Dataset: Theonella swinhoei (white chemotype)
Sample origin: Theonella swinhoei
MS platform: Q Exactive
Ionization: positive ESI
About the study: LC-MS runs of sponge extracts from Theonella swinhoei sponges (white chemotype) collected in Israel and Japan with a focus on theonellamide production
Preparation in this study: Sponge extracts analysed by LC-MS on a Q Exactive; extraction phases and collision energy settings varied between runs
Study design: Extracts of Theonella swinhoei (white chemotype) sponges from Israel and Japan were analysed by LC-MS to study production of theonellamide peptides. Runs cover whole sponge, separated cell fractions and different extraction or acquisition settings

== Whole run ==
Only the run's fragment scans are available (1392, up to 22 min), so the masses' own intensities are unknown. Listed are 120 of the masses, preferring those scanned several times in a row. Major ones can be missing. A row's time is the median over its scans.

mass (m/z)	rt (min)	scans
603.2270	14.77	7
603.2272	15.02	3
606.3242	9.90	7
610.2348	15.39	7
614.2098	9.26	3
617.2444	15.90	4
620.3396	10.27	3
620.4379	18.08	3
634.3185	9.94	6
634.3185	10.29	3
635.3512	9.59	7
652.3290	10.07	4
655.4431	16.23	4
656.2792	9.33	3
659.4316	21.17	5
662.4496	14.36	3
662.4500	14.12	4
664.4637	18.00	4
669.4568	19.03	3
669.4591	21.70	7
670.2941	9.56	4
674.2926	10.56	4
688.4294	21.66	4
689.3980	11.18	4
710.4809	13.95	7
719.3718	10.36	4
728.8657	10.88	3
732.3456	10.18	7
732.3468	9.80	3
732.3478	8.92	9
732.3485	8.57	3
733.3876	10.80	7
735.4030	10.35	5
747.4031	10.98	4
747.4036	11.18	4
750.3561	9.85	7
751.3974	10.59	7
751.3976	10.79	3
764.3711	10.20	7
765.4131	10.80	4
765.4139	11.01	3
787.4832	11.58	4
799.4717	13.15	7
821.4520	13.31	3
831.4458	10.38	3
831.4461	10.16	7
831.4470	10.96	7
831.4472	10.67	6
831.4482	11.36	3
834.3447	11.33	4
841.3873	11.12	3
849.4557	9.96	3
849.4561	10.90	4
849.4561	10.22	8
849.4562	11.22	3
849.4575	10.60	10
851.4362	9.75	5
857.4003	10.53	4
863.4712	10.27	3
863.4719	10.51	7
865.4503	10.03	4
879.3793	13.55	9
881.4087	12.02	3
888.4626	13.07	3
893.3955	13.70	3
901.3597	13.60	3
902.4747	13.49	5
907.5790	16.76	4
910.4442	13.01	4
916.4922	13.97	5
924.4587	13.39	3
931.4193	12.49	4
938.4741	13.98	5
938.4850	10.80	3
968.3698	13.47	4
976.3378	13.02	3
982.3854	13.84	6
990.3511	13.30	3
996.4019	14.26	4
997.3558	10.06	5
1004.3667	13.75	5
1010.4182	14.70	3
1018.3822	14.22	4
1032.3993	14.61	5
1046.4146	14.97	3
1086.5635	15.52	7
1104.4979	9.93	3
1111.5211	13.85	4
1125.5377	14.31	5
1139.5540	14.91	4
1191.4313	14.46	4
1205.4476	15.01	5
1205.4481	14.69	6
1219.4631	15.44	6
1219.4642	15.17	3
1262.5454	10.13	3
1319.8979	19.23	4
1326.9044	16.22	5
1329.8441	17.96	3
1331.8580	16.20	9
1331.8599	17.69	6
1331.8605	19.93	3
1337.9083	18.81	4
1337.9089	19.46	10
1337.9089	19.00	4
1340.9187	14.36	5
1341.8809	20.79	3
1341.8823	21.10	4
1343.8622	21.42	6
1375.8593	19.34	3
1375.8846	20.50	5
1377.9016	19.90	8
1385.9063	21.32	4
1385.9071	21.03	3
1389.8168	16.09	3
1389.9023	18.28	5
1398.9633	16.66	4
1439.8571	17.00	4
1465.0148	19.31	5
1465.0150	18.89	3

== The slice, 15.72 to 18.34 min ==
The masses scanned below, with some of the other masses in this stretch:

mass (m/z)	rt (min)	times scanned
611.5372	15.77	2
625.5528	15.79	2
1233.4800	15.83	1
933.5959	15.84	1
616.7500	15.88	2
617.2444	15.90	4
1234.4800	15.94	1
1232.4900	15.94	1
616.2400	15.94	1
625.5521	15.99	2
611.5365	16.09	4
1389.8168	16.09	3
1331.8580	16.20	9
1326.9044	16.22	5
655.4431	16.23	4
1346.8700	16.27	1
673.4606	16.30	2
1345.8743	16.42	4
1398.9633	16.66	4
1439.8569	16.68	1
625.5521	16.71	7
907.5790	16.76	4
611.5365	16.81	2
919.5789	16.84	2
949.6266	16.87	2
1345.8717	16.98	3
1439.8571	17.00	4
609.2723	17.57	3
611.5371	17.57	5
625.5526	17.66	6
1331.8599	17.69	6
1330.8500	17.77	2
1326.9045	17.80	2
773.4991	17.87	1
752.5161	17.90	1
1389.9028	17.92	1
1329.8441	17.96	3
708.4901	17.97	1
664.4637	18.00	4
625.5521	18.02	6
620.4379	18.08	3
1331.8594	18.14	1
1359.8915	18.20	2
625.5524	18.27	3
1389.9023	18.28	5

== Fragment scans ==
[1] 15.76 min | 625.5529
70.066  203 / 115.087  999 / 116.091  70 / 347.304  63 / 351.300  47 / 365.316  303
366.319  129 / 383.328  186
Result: Likely formula C37H72N2O5 ([M+H]+, ion C37H73N2O5+). (p = 0.98). Class: Carboxylic acids and derivatives.
Ranked candidates for C37H72N2O5 [M+H]+:
- Ornithine-containing lipid, CC(C)CCCCCCCCCCCC(=O)OC(CCCCCCCCCCCC(C)C)CC(=O)NC(CCCN)C(=O)O, p=19%
- CCCCCCCCCCCCCCC(CC(=O)NC(CCCN)C(=O)O)OC(=O)CCCCCCCCCCCC(C)C (in silico), p=5%
- none of these, p=76%
Fragment ions:
- m/z 70.066 C4H8N+
- m/z 115.087 C5H11N2O+
- m/z 365.316 C22H41N2O2+
- m/z 383.328 C22H43N2O3+

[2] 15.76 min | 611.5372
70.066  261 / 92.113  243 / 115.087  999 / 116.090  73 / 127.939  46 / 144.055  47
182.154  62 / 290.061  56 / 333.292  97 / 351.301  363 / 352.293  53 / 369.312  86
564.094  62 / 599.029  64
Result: Likely formula C36H70N2O5 ([M+H]+, ion C36H71N2O5+). (p = 0.94). Class: Carboxylic acids and derivatives.
Ranked candidates for C36H70N2O5 [M+H]+:
- CCCCCCCCCCCCCC(CC(=O)NC(CCCN)C(=O)O)OC(=O)CCCCCCCCCCCC(C)C (in silico), p=9%
- CC(C)CCCCCCCCCCCC(=O)OC(CCCCCCCCCCC(C)C)CC(=O)NC(CCCN)C(=O)O (in silico), p=5%
- none of these, p=86%
Fragment ions:
- m/z 70.066 C4H8N+
- m/z 115.087 C5H11N2O+
- m/z 182.154 C11H20NO+
- m/z 333.292 C21H37N2O+
- m/z 351.301 C21H39N2O2+
- m/z 369.312 C21H41N2O3+

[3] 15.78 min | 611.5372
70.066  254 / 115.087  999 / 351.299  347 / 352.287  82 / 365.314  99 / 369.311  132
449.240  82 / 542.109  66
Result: Likely formula C36H70N2O5 ([M+H]+, ion C36H71N2O5+). (p = 0.96). Class: Carboxylic acids and derivatives.
Ranked candidates for C36H70N2O5 [M+H]+:
- CCCCCCCCCCCCCC(CC(=O)NC(CCCN)C(=O)O)OC(=O)CCCCCCCCCCCC(C)C (in silico), p=8%
- CC(C)CCCCCCCCCCCC(=O)OC(CCCCCCCCCCC(C)C)CC(=O)NC(CCCN)C(=O)O (in silico), p=3%
- none of these, p=89%
Fragment ions:
- m/z 70.066 C4H8N+
- m/z 115.087 C5H11N2O+
- m/z 352.287 C21H38NO3+
- m/z 369.311 C21H41N2O3+

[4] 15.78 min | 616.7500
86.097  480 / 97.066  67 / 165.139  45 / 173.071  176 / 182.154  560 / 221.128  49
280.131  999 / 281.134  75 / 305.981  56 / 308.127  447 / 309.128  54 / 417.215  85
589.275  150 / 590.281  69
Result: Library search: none. No formula scored well. Small ions: 97.066 C6H9O+, 86.097 C5H12N+. Often a marker: 86.097 (leucine or isoleucine immonium); isomers are possible.

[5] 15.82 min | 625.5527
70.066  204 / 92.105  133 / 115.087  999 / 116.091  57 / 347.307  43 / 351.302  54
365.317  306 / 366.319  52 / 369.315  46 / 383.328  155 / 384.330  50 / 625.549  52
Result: Likely formula C37H72N2O5 ([M+H]+, ion C37H73N2O5+). (p = 0.97). Class: Carboxylic acids and derivatives.
Ranked candidates for C37H72N2O5 [M+H]+:
- Ornithine-containing lipid, CC(C)CCCCCCCCCCCC(=O)OC(CCCCCCCCCCCC(C)C)CC(=O)NC(CCCN)C(=O)O, p=19%
- CCCCCCCCCCCCCCC(CC(=O)NC(CCCN)C(=O)O)OC(=O)CCCCCCCCCCCC(C)C (in silico), p=5%
- none of these, p=76%
Fragment ions:
- m/z 70.066 C4H8N+
- m/z 115.087 C5H11N2O+
- m/z 351.302 C21H39N2O2+
- m/z 365.317 C22H41N2O2+
- m/z 383.328 C22H43N2O3+
- m/z 625.549 C37H73N2O5+ (precursor)

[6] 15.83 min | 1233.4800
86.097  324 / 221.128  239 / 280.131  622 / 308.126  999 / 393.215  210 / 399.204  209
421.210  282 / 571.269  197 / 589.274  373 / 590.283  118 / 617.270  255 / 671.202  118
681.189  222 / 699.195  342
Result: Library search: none. No formula scored well. Small ions: 86.097 C5H12N+. Often a marker: 86.097 (leucine or isoleucine immonium); isomers are possible.

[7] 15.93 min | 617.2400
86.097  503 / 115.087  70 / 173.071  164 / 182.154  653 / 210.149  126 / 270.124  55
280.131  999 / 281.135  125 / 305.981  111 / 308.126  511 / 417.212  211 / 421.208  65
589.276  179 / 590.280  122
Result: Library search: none. No formula scored well. Small ions: 115.087 C5H11N2O+, 86.097 C5H12N+. Often a marker: 86.097 (leucine or isoleucine immonium); isomers are possible.

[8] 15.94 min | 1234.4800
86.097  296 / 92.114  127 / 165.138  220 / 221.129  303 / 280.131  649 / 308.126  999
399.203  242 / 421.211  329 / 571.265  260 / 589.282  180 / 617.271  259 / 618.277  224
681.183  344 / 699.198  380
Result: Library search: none. No formula scored well. Small ions: 86.097 C5H12N+. Often a marker: 86.097 (leucine or isoleucine immonium); isomers are possible.

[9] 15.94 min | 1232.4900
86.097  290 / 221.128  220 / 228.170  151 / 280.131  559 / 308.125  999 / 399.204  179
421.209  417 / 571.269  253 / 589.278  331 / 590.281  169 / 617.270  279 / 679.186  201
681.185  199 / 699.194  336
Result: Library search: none. No formula scored well. Small ions: 86.097 C5H12N+. Often a marker: 86.097 (leucine or isoleucine immonium); isomers are possible.

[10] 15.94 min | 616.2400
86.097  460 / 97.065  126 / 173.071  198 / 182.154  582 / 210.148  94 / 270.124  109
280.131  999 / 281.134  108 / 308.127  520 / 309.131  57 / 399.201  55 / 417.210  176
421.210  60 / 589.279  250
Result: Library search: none. No formula scored well. Small ions: 97.065 C6H9O+, 86.097 C5H12N+. Often a marker: 86.097 (leucine or isoleucine immonium); isomers are possible.

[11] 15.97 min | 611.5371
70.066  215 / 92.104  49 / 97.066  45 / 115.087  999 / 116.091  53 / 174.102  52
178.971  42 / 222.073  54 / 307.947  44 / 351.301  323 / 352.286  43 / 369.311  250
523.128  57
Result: Likely formula C36H70N2O5 ([M+H]+, ion C36H71N2O5+). (p = 0.95). Class: Carboxylic acids and derivatives.
Ranked candidates for C36H70N2O5 [M+H]+:
- CCCCCCCCCCCCCC(CC(=O)NC(CCCN)C(=O)O)OC(=O)CCCCCCCCCCCC(C)C (in silico), p=8%
- CC(C)CCCCCCCCCCCC(=O)OC(CCCCCCCCCCC(C)C)CC(=O)NC(CCCN)C(=O)O (in silico), p=3%
- none of these, p=89%
Fragment ions:
- m/z 70.066 C4H8N+
- m/z 97.066 C6H9O+
- m/z 115.087 C5H11N2O+
- m/z 351.301 C21H39N2O2+
- m/z 352.286 C21H38NO3+
- m/z 369.311 C21H41N2O3+

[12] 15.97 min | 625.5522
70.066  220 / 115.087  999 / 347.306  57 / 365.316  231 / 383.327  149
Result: Likely formula C37H72N2O5 ([M+H]+, ion C37H73N2O5+). (p = 0.99). Class: Carboxylic acids and derivatives.
Ranked candidates for C37H72N2O5 [M+H]+:
- Ornithine-containing lipid, CC(C)CCCCCCCCCCCC(=O)OC(CCCCCCCCCCCC(C)C)CC(=O)NC(CCCN)C(=O)O, p=19%
- CCCCCCCCCCCCCCC(CC(=O)NC(CCCN)C(=O)O)OC(=O)CCCCCCCCCCCC(C)C (in silico), p=5%
- none of these, p=76%
Fragment ions:
- m/z 70.066 C4H8N+
- m/z 115.087 C5H11N2O+

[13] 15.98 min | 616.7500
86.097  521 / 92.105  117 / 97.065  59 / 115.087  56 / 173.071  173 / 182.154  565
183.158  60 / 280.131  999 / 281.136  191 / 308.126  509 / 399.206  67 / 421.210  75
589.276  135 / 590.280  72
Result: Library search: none. No formula scored well. Small ions: 115.087 C5H11N2O+, 97.065 C6H9O+, 86.097 C5H12N+. Often a marker: 86.097 (leucine or isoleucine immonium); isomers are possible.

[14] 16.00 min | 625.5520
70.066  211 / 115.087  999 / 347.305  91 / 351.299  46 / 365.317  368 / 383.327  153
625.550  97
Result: Likely formula C37H72N2O5 ([M+H]+, ion C37H73N2O5+). (p = 0.98). Class: Carboxylic acids and derivatives.
Ranked candidates for C37H72N2O5 [M+H]+:
- Ornithine-containing lipid, CC(C)CCCCCCCCCCCC(=O)OC(CCCCCCCCCCCC(C)C)CC(=O)NC(CCCN)C(=O)O, p=19%
- CCCCCCCCCCCCCCC(CC(=O)NC(CCCN)C(=O)O)OC(=O)CCCCCCCCCCCC(C)C (in silico), p=5%
- none of these, p=76%
Fragment ions:
- m/z 70.066 C4H8N+
- m/z 115.087 C5H11N2O+
- m/z 365.317 C22H41N2O2+
- m/z 383.327 C22H43N2O3+
- m/z 625.550 C37H73N2O5+ (precursor)

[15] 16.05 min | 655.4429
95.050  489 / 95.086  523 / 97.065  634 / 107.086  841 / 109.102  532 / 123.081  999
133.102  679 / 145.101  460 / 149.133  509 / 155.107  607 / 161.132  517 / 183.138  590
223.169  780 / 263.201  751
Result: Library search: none. Candidate ion formulas, none certain: C36H63O10+ 0.38; C35H64N2O7P+ 0.11. Small ions: 149.133 C11H17+, 145.101 C11H13+, 133.102 C10H13+, 123.081 C8H11O+, 109.102 C8H13+, 107.086 C8H11+, 97.065 C6H9O+, 95.086 C7H11+, 95.050 C6H7O+.

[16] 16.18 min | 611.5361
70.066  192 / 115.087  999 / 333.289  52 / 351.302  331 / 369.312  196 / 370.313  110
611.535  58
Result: Likely formula C36H70N2O5 ([M+H]+, ion C36H71N2O5+). (p = 0.95). Class: Carboxylic acids and derivatives.
Ranked candidates for C36H70N2O5 [M+H]+:
- CCCCCCCCCCCCCC(CC(=O)NC(CCCN)C(=O)O)OC(=O)CCCCCCCCCCCC(C)C (in silico), p=8%
- CC(C)CCCCCCCCCCCC(=O)OC(CCCCCCCCCCC(C)C)CC(=O)NC(CCCN)C(=O)O (in silico), p=3%
- none of these, p=89%
Fragment ions:
- m/z 70.066 C4H8N+
- m/z 115.087 C5H11N2O+
- m/z 351.302 C21H39N2O2+
- m/z 369.312 C21H41N2O3+
- m/z 611.535 C36H71N2O5+ (precursor)

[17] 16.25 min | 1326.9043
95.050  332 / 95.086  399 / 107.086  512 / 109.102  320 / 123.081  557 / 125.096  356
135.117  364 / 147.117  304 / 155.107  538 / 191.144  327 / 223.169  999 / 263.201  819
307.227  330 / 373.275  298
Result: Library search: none. No formula scored well. Small ions: 147.117 C11H15+, 135.117 C10H15+, 123.081 C8H11O+, 109.102 C8H13+, 107.086 C8H11+, 95.086 C7H11+, 95.050 C6H7O+.

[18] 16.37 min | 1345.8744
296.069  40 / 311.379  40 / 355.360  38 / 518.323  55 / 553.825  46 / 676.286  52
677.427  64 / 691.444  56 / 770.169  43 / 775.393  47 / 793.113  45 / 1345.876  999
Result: Best ion formula, uncertain: C73H126NaO20+. A better scan would help confirm this.

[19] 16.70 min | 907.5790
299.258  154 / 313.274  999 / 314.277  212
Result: The ion is C42H89N2O14P2+. (p = 0.99). Class: Glycerophospholipids.
Fragment ions:
- m/z 299.258 C18H35O3+
- m/z 313.274 C19H37O3+

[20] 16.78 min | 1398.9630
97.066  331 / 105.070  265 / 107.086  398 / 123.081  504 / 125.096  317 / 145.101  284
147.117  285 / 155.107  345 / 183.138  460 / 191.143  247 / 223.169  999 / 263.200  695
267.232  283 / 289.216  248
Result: Best ion formula, uncertain: C76H136NO21+. Another ion of the same compound would help confirm this. (p = 0.76).
Fragment ions:
- m/z 97.066 C6H9O+
- m/z 105.070 C8H9+
- m/z 107.086 C8H11+
- m/z 123.081 C8H11O+
- m/z 125.096 C8H13O+
- m/z 145.101 C11H13+
- m/z 147.117 C11H15+
- m/z 155.107 C9H15O2+
- m/z 183.138 C11H19O2+
- m/z 191.143 C13H19O+
- m/z 223.169 C14H23O2+
- m/z 263.200 C17H27O2+
- m/z 267.232 C17H31O2+
- m/z 289.216 C19H29O2+

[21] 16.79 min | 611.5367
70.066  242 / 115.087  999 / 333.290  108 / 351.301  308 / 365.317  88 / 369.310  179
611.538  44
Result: Likely formula C36H70N2O5 ([M+H]+, ion C36H71N2O5+). (p = 0.95). Class: Carboxylic acids and derivatives.
Ranked candidates for C36H70N2O5 [M+H]+:
- CCCCCCCCCCCCCC(CC(=O)NC(CCCN)C(=O)O)OC(=O)CCCCCCCCCCCC(C)C (in silico), p=8%
- CCCCCCCCCCCCCCC(=O)OC(CCCCCCCCCCCCC)CC(=O)NC(CCCN)C(=O)O (in silico), p=3%
- CC(C)CCCCCCCCCCCC(=O)OC(CCCCCCCCCCC(C)C)CC(=O)NC(CCCN)C(=O)O (in silico), p=3%
- none of these, p=86%
Fragment ions:
- m/z 70.066 C4H8N+
- m/z 115.087 C5H11N2O+
- m/z 351.301 C21H39N2O2+
- m/z 365.317 C22H41N2O2+
- m/z 611.538 C36H71N2O5+ (precursor)

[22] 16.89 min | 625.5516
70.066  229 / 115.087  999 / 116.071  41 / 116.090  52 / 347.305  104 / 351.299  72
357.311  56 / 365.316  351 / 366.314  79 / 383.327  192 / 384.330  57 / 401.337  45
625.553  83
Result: Likely formula C37H72N2O5 ([M+H]+, ion C37H73N2O5+). (p = 0.98). Class: Carboxylic acids and derivatives.
Ranked candidates for C37H72N2O5 [M+H]+:
- Ornithine-containing lipid, CC(C)CCCCCCCCCCCC(=O)OC(CCCCCCCCCCCC(C)C)CC(=O)NC(CCCN)C(=O)O, p=19%
- CCCCCCCCCCCCCCC(CC(=O)NC(CCCN)C(=O)O)OC(=O)CCCCCCCCCCCC(C)C (in silico), p=5%
- none of these, p=76%
Fragment ions:
- m/z 70.066 C4H8N+
- m/z 115.087 C5H11N2O+
- m/z 116.071 C5H10NO2+
- m/z 365.316 C22H41N2O2+
- m/z 383.327 C22H43N2O3+
- m/z 401.337 C22H45N2O4+
- m/z 625.553 C37H73N2O5+ (precursor)

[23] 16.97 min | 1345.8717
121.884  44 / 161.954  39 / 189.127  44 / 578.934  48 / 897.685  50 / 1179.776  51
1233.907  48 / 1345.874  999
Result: Best ion formula, uncertain: C73H126NaO20+. Another ion of the same compound would help confirm this.

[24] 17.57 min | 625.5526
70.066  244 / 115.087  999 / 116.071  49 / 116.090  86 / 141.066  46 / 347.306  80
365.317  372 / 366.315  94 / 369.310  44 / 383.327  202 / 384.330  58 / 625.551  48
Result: Likely formula C37H72N2O5 ([M+H]+, ion C37H73N2O5+). (p = 0.98). Class: Carboxylic acids and derivatives.
Ranked candidates for C37H72N2O5 [M+H]+:
- Ornithine-containing lipid, CC(C)CCCCCCCCCCCC(=O)OC(CCCCCCCCCCCC(C)C)CC(=O)NC(CCCN)C(=O)O, p=19%
- CCCCCCCCCCCCCCC(CC(=O)NC(CCCN)C(=O)O)OC(=O)CCCCCCCCCCCC(C)C (in silico), p=5%
- none of these, p=76%
Fragment ions:
- m/z 70.066 C4H8N+
- m/z 115.087 C5H11N2O+
- m/z 116.071 C5H10NO2+
- m/z 141.066 C6H9N2O2+
- m/z 365.317 C22H41N2O2+
- m/z 383.327 C22H43N2O3+
- m/z 625.551 C37H73N2O5+ (precursor)

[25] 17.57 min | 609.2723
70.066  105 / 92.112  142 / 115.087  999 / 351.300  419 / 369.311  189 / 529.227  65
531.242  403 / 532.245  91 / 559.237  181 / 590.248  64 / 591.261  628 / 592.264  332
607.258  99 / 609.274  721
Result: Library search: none. No formula scored well. Small ions: 115.087 C5H11N2O+, 70.066 C4H8N+.

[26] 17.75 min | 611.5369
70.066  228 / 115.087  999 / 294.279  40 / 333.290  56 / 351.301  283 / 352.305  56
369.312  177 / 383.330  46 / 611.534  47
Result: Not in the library, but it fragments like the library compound (CCCCCCCCCCCCCCC(=O)OC(CCCCCCC)CCCCCCC(=O)NC(CCCN)C(=O)O) offset by +14.0157 = +CH2. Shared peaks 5, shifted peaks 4. Ion C36H71N2O5+, neutral C36H70N2O5. Treat the relationship as a lead only.
Fragment ions:
- m/z 70.066 C4H8N+
- m/z 115.087 C5H11N2O+
- m/z 333.290 C21H37N2O+
- m/z 351.301 C21H39N2O2+
- m/z 369.312 C21H41N2O3+
- m/z 383.330 C22H43N2O3+
- m/z 611.534 C36H71N2O5+ (precursor)

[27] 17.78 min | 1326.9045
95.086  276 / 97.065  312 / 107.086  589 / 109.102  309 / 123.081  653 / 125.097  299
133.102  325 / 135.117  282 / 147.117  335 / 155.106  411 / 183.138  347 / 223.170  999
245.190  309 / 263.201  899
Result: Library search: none. No formula scored well. Small ions: 147.117 C11H15+, 135.117 C10H15+, 133.102 C10H13+, 125.097 C8H13O+, 123.081 C8H11O+, 109.102 C8H13+, 107.086 C8H11+, 97.065 C6H9O+, 95.086 C7H11+.

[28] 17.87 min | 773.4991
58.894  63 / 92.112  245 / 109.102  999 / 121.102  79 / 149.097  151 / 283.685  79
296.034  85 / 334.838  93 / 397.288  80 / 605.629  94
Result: [M+H]+ of C48H68O8; a weak lead is 19'-Hexanoyloxyfucoxanthin, CCCCCC(=O)OCC(C=C=C1C(C)(C)CC(OC(C)=O)CC1(C)O)=CC=CC(C)=CC=CC=C(C)C=CC=C(C)C(=O)CC12OC1(C)CC(O)CC2(C)C or something close to it. (p = 0.51). Class: Prenol lipids.
Ranked candidates for C48H68O8 [M+H]+:
- 19'-Hexanoyloxyfucoxanthin, CCCCCC(=O)OCC(C=C=C1C(C)(C)CC(OC(C)=O)CC1(C)O)=CC=CC(C)=CC=CC=C(C)C=CC=C(C)C(=O)CC12OC1(C)CC(O)CC2(C)C, p=35%
- CCCCCC(=O)OCC(=CC=CC(C)=CC=CC=C(C)C=CC=C(C)C=C=C1C(C)(C)CC(OC(C)=O)CC1(C)O)C(=O)CC12OC1(C)CC(O)CC2(C)C, p=3%
- none of these, p=62%
Fragment ions:
- m/z 109.102 C8H13+
- m/z 121.102 C9H13+
- m/z 149.097 C10H13O+

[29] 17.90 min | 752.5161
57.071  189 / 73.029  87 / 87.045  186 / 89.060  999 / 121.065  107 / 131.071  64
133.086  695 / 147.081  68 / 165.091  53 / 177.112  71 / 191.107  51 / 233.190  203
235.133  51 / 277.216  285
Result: [M+NH4]+ of C38H70O13, probably CC(C)(C)CC(C)(C)c1ccc(OCCOCCOCCOCCOCCOCCOCCOCCOCCOCCOCCOCCO)cc1. (p = 0.74). Class: Benzene and substituted derivatives.
Ranked candidates for C38H70O13 [M+NH4]+:
- CC(C)(C)CC(C)(C)c1ccc(OCCOCCOCCOCCOCCOCCOCCOCCOCCOCCOCCOCCO)cc1, p=74%
- CCCCCCCCc1ccc(OCCOCCOCCOCCOCCOCCOCCOCCOCCOCCOCCOCCO)cc1, p=4%
- none of these, p=22%
Fragment ions:
- m/z 57.071 C4H9+ from *C(C)(C)C
- m/z 73.029 C3H5O2+
- m/z 87.045 C4H7O2+
- m/z 89.060 C4H9O2+ from *CCOCCO
- m/z 121.065 C8H9O+
- m/z 131.071 C6H11O3+
- m/z 133.086 C6H13O3+ from *CCOCCOCCO
- m/z 147.081 C10H11O+
- m/z 165.091 C10H13O2+
- m/z 177.112 C8H17O4+ from *CCOCCOCCOCCO
- m/z 191.107 C12H15O2+
- m/z 233.190 C16H25O+ from *CCOc1ccc(C(C)(C)CC(C)(C)C)cc1
- m/z 235.133 C14H19O3+
- m/z 277.216 C18H29O2+ from *CCOCCOc1ccc(C(C)(C)CC(C)(C)C)cc1

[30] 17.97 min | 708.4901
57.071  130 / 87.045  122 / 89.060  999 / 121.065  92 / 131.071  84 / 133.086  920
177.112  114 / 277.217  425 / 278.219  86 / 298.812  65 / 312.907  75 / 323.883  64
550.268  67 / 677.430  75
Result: [M+NH4]+ of C36H66O12, probably Octoxynol-11, CC(C)(C)CC(C)(C)c1ccc(OCCOCCOCCOCCOCCOCCOCCOCCOCCOCCOCCO)cc1. (p = 0.73). Class: Benzene and substituted derivatives.
Ranked candidates for C36H66O12 [M+NH4]+:
- Octoxynol-11, CC(C)(C)CC(C)(C)c1ccc(OCCOCCOCCOCCOCCOCCOCCOCCOCCOCCOCCO)cc1, p=73%
- CCCCCCCCc1ccc(OCCOCCOCCOCCOCCOCCOCCOCCOCCOCCOCCO)cc1, p=3%
- none of these, p=24%
Fragment ions:
- m/z 57.071 C4H9+ from *C(C)(C)C
- m/z 87.045 C4H7O2+
- m/z 89.060 C4H9O2+ from *CCOCCO
- m/z 121.065 C8H9O+
- m/z 131.071 C6H11O3+
- m/z 133.086 C6H13O3+ from *CCOCCOCCO
- m/z 177.112 C8H17O4+ from *CCOCCOCCOCCO
- m/z 277.217 C18H29O2+ from *CCOCCOc1ccc(C(C)(C)CC(C)(C)C)cc1

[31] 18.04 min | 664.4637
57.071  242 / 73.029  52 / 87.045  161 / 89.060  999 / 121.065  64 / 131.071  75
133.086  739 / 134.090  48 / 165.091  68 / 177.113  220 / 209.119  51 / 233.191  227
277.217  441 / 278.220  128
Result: Likely formula C34H62O11 ([M+NH4]+, ion C34H66NO11+). (p = 0.97).
Ranked candidates for C34H62O11 [M+NH4]+:
- Oxtoxynol-10, CC(C)(C)CC(C)(C)c1ccc(OCCOCCOCCOCCOCCOCCOCCOCCOCCOCCO)cc1, p=48%
- CCCCCCCCc1ccc(OCCOCCOCCOCCOCCOCCOCCOCCOCCOCCO)cc1, p=10%
- none of these, p=42%
Fragment ions:
- m/z 57.071 C4H9+
- m/z 73.029 C3H5O2+
- m/z 87.045 C4H7O2+
- m/z 89.060 C4H9O2+
- m/z 121.065 C8H9O+
- m/z 131.071 C6H11O3+
- m/z 133.086 C6H13O3+
- m/z 165.091 C10H13O2+
- m/z 177.113 C8H17O4+
- m/z 209.119 C12H17O3+
- m/z 233.191 C16H25O+
- m/z 277.217 C18H29O2+

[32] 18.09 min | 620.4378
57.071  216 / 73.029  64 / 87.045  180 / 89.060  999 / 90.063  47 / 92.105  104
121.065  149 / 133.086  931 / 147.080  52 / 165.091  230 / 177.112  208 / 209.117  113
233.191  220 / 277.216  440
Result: Level 3: related to the [M+NH4]+ ion of Nonoxynol-9, CCCCCCCCCc1ccc(OCCOCCOCCOCCOCCOCCOCCOCCOCCO)cc1, with -CH2 (-14.0157 Da). (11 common, 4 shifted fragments) Likely C32H58O10, observed as [M+NH4]+. Suggests one CH2 fewer (demethylated form or lower homolog). The formula is firmer than the structure.
Fragment ions:
- m/z 57.071 C4H9+
- m/z 73.029 C3H5O2+
- m/z 87.045 C4H7O2+
- m/z 89.060 C4H9O2+
- m/z 121.065 C8H9O+
- m/z 133.086 C6H13O3+
- m/z 147.080 C10H11O+
- m/z 165.091 C10H13O2+
- m/z 209.117 C12H17O3+
- m/z 233.191 C16H25O+
- m/z 277.216 C18H29O2+

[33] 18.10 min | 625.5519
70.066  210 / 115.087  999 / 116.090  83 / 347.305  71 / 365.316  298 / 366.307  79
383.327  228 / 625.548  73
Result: Likely formula C37H72N2O5 ([M+H]+, ion C37H73N2O5+). (p = 0.99). Class: Carboxylic acids and derivatives.
Ranked candidates for C37H72N2O5 [M+H]+:
- Ornithine-containing lipid, CC(C)CCCCCCCCCCCC(=O)OC(CCCCCCCCCCCC(C)C)CC(=O)NC(CCCN)C(=O)O, p=19%
- CCCCCCCCCCCCCCC(CC(=O)NC(CCCN)C(=O)O)OC(=O)CCCCCCCCCCCC(C)C (in silico), p=5%
- none of these, p=76%
Fragment ions:
- m/z 70.066 C4H8N+
- m/z 115.087 C5H11N2O+
- m/z 365.316 C22H41N2O2+
- m/z 383.327 C22H43N2O3+
- m/z 625.548 C37H73N2O5+ (precursor)

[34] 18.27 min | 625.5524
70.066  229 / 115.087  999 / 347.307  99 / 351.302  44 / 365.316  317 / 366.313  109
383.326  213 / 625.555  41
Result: Likely formula C37H72N2O5 ([M+H]+, ion C37H73N2O5+). (p = 0.99). Class: Carboxylic acids and derivatives.
Ranked candidates for C37H72N2O5 [M+H]+:
- Ornithine-containing lipid, CC(C)CCCCCCCCCCCC(=O)OC(CCCCCCCCCCCC(C)C)CC(=O)NC(CCCN)C(=O)O, p=19%
- CCCCCCCCCCCCCCC(CC(=O)NC(CCCN)C(=O)O)OC(=O)CCCCCCCCCCCC(C)C (in silico), p=5%
- none of these, p=76%
Fragment ions:
- m/z 70.066 C4H8N+
- m/z 115.087 C5H11N2O+
- m/z 351.302 C21H39N2O2+
- m/z 365.316 C22H41N2O2+
- m/z 625.555 C37H73N2O5+ (precursor)

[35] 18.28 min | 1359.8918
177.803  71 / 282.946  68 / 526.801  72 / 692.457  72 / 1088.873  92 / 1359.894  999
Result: Best ion formula, uncertain: C74H128NaO20+. A better scan would help confirm this.

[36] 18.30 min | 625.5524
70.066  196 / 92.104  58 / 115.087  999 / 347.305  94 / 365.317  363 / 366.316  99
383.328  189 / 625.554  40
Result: Likely formula C37H72N2O5 ([M+H]+, ion C37H73N2O5+). (p = 0.98). Class: Carboxylic acids and derivatives.
Ranked candidates for C37H72N2O5 [M+H]+:
- Ornithine-containing lipid, CC(C)CCCCCCCCCCCC(=O)OC(CCCCCCCCCCCC(C)C)CC(=O)NC(CCCN)C(=O)O, p=19%
- CCCCCCCCCCCCCCC(CC(=O)NC(CCCN)C(=O)O)OC(=O)CCCCCCCCCCCC(C)C (in silico), p=5%
- none of these, p=76%
Fragment ions:
- m/z 70.066 C4H8N+
- m/z 115.087 C5H11N2O+
- m/z 365.317 C22H41N2O2+
- m/z 383.328 C22H43N2O3+
- m/z 625.554 C37H73N2O5+ (precursor)

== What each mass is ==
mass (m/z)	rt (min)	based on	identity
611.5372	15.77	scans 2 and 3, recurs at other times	probably C36H70N2O5 [M+H]+ (perhaps background, or a peak's tail)
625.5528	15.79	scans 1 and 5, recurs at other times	probably C37H72N2O5 [M+H]+ (perhaps background, or a peak's tail)
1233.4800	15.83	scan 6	unassigned
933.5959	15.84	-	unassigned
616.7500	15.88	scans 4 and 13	unassigned
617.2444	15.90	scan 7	unassigned
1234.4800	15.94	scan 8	unassigned
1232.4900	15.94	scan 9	unassigned
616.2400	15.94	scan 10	unassigned
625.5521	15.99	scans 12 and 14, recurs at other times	probably C37H72N2O5 [M+H]+ (perhaps background, or a peak's tail)
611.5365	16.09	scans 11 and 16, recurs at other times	probably C36H70N2O5 [M+H]+ (perhaps background, or a peak's tail)
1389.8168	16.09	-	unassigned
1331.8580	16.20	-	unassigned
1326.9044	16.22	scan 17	unassigned
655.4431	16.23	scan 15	unassigned
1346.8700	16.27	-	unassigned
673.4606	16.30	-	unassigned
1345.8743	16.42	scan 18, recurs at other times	tentatively C73H126NaO20+ (perhaps background, or a peak's tail)
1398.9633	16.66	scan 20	tentatively C76H136NO21+
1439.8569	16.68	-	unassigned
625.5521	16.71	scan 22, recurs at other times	probably C37H72N2O5 [M+H]+ (perhaps background, or a peak's tail)
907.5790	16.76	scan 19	C42H89N2O14P2+
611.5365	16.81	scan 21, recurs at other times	probably C36H70N2O5 [M+H]+ (perhaps background, or a peak's tail)
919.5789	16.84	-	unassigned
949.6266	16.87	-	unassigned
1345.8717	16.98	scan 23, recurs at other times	tentatively C73H126NaO20+ (perhaps background, or a peak's tail)
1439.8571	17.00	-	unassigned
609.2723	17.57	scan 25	unassigned
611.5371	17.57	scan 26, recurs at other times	C36H71N2O5+ (perhaps background, or a peak's tail)
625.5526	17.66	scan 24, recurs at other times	probably C37H72N2O5 [M+H]+ (perhaps background, or a peak's tail)
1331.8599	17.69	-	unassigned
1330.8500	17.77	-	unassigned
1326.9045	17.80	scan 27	unassigned
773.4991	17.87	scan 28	tentatively 19'-Hexanoyloxyfucoxanthin or an isomer, C48H68O8 [M+H]+
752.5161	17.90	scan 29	likely CC(C)(C)CC(C)(C)c1ccc(OCCOCCOCCOCCOCCOCCOCCOCCOCCOCCOCCOCCO)cc1, C38H70O13 [M+NH4]+, usually a lab contaminant
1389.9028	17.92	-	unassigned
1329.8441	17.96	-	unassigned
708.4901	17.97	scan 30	likely Octoxynol-11, C36H66O12 [M+NH4]+, usually a lab contaminant
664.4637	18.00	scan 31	probably C34H62O11 [M+NH4]+
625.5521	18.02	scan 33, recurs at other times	probably C37H72N2O5 [M+H]+ (perhaps background, or a peak's tail)
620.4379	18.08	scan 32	probably C32H58O10 [M+NH4]+
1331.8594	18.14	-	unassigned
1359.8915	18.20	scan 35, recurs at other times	tentatively C74H128NaO20+ (perhaps background, or a peak's tail)
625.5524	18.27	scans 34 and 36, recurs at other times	probably C37H72N2O5 [M+H]+ (perhaps background, or a peak's tail)
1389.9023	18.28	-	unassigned